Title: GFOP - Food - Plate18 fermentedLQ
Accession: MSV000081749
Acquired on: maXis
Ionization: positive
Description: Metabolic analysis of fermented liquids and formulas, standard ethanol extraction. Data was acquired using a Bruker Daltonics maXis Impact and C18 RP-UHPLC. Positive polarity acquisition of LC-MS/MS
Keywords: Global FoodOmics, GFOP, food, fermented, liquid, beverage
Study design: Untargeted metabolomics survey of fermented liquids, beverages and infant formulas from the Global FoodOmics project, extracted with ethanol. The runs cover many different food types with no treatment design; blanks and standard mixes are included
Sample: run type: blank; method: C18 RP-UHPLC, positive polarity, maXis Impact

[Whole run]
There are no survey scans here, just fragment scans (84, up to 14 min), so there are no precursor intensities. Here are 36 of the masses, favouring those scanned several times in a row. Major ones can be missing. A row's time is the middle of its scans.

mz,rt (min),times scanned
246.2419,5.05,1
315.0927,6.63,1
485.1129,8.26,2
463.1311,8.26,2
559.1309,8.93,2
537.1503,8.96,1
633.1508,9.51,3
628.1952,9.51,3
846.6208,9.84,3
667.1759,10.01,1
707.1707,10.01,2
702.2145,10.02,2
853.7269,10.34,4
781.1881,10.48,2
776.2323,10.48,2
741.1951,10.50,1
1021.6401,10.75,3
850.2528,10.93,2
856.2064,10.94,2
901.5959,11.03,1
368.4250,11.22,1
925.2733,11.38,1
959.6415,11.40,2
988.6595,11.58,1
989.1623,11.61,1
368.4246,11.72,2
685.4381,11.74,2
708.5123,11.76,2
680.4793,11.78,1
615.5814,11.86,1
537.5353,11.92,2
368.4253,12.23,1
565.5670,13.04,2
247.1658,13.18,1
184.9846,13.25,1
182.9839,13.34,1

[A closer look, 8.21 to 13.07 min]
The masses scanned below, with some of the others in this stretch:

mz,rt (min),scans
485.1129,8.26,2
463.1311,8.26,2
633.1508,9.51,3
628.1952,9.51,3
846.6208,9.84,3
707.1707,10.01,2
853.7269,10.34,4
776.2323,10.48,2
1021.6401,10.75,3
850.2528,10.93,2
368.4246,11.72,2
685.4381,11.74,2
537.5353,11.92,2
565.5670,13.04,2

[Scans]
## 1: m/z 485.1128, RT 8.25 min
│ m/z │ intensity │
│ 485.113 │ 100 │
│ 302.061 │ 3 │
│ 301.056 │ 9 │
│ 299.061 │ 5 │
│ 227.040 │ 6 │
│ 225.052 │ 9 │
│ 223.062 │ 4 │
Likely siloxane background ion. A better scan would help confirm this. (p = 0.93)

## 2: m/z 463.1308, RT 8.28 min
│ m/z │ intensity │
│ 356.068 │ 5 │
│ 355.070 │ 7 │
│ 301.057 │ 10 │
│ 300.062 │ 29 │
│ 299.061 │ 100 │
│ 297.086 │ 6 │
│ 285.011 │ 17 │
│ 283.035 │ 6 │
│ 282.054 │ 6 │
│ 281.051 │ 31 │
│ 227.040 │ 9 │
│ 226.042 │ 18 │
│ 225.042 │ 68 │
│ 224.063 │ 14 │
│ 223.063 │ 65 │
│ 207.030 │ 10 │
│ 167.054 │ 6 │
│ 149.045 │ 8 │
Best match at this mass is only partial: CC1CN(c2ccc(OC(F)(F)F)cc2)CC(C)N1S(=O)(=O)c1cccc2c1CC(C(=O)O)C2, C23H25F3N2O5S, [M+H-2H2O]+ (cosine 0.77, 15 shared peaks).

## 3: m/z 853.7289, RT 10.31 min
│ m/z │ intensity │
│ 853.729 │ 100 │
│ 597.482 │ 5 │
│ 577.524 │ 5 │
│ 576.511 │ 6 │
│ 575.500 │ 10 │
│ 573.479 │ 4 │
Best ion formula, uncertain: C53H98NaO6+. A better scan would help confirm this. (p = 0.68).
Fragment ions:
597.482: C37H66NaO4+
853.729: C53H98NaO6+ precursor

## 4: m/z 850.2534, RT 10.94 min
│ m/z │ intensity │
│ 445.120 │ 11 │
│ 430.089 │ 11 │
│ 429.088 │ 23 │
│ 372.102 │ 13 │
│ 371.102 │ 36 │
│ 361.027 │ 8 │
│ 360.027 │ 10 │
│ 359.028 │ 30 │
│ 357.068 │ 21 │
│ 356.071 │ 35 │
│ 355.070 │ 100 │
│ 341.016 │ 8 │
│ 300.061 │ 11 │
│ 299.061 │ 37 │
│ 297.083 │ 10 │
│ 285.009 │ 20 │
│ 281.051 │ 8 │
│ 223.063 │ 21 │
Likely siloxane background ion. (p = 0.95)

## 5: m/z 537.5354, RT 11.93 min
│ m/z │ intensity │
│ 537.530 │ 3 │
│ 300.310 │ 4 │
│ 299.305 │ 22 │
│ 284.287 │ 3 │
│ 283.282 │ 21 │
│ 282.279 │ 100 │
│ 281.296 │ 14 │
Tentatively N-[2-(hexadecanoylamino)ethyl]hexadecanamide, CCCCCCCCCCCCCCCC(=O)NCCNC(=O)CCCCCCCCCCCCCCC or a related isomer (C34H68N2O2, [M+H]+). (p = 0.68). Likely class: Fatty Acyls.
Fragment ions:
281.296: C18H37N2+
282.279: C18H36NO+
299.305: C18H39N2O+
537.530: C34H69N2O2+ precursor

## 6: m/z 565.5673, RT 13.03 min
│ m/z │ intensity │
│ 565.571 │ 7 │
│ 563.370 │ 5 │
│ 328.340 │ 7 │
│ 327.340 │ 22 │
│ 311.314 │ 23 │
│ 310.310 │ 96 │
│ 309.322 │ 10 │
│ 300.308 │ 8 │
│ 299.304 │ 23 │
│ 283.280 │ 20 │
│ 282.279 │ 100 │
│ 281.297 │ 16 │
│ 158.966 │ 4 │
Best ion formula, uncertain: C36H73N2O2+. The call may need more than this one scan. (p = 0.83).
Chance of each structure for C36H72N2O2 [M+H]+:
N-[2-(hexadecanoylamino)ethyl]octadecanamide, CCCCCCCCCCCCCCCCCC(=O)NCCNC(=O)CCCCCCCCCCCCCCC 0.11
CCCCCCCCCCCCCCCC(=O)NCCN(CC)C(=O)CCCCCCCCCCCCCCC (in silico) 0.05
none of these 0.84
Fragment ions:
282.279: C18H36NO+
299.304: C18H39N2O+
310.310: C20H40NO+
565.571: C36H73N2O2+ precursor

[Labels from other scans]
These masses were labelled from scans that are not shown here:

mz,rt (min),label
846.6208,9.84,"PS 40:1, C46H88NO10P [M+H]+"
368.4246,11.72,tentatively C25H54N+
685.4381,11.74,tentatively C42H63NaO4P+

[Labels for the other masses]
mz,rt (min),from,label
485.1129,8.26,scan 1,probably a siloxane background ion
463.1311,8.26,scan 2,not assigned
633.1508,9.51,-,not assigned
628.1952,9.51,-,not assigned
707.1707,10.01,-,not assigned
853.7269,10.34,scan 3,tentatively C53H98NaO6+
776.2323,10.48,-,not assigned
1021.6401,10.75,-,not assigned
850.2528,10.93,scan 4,probably a siloxane background ion
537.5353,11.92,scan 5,"tentatively N-[2-(hexadecanoylamino)ethyl]hexadecanamide or an isomer, C34H68N2O2 [M+H]+, usually a lab contaminant"
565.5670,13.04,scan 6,tentatively C36H73N2O2+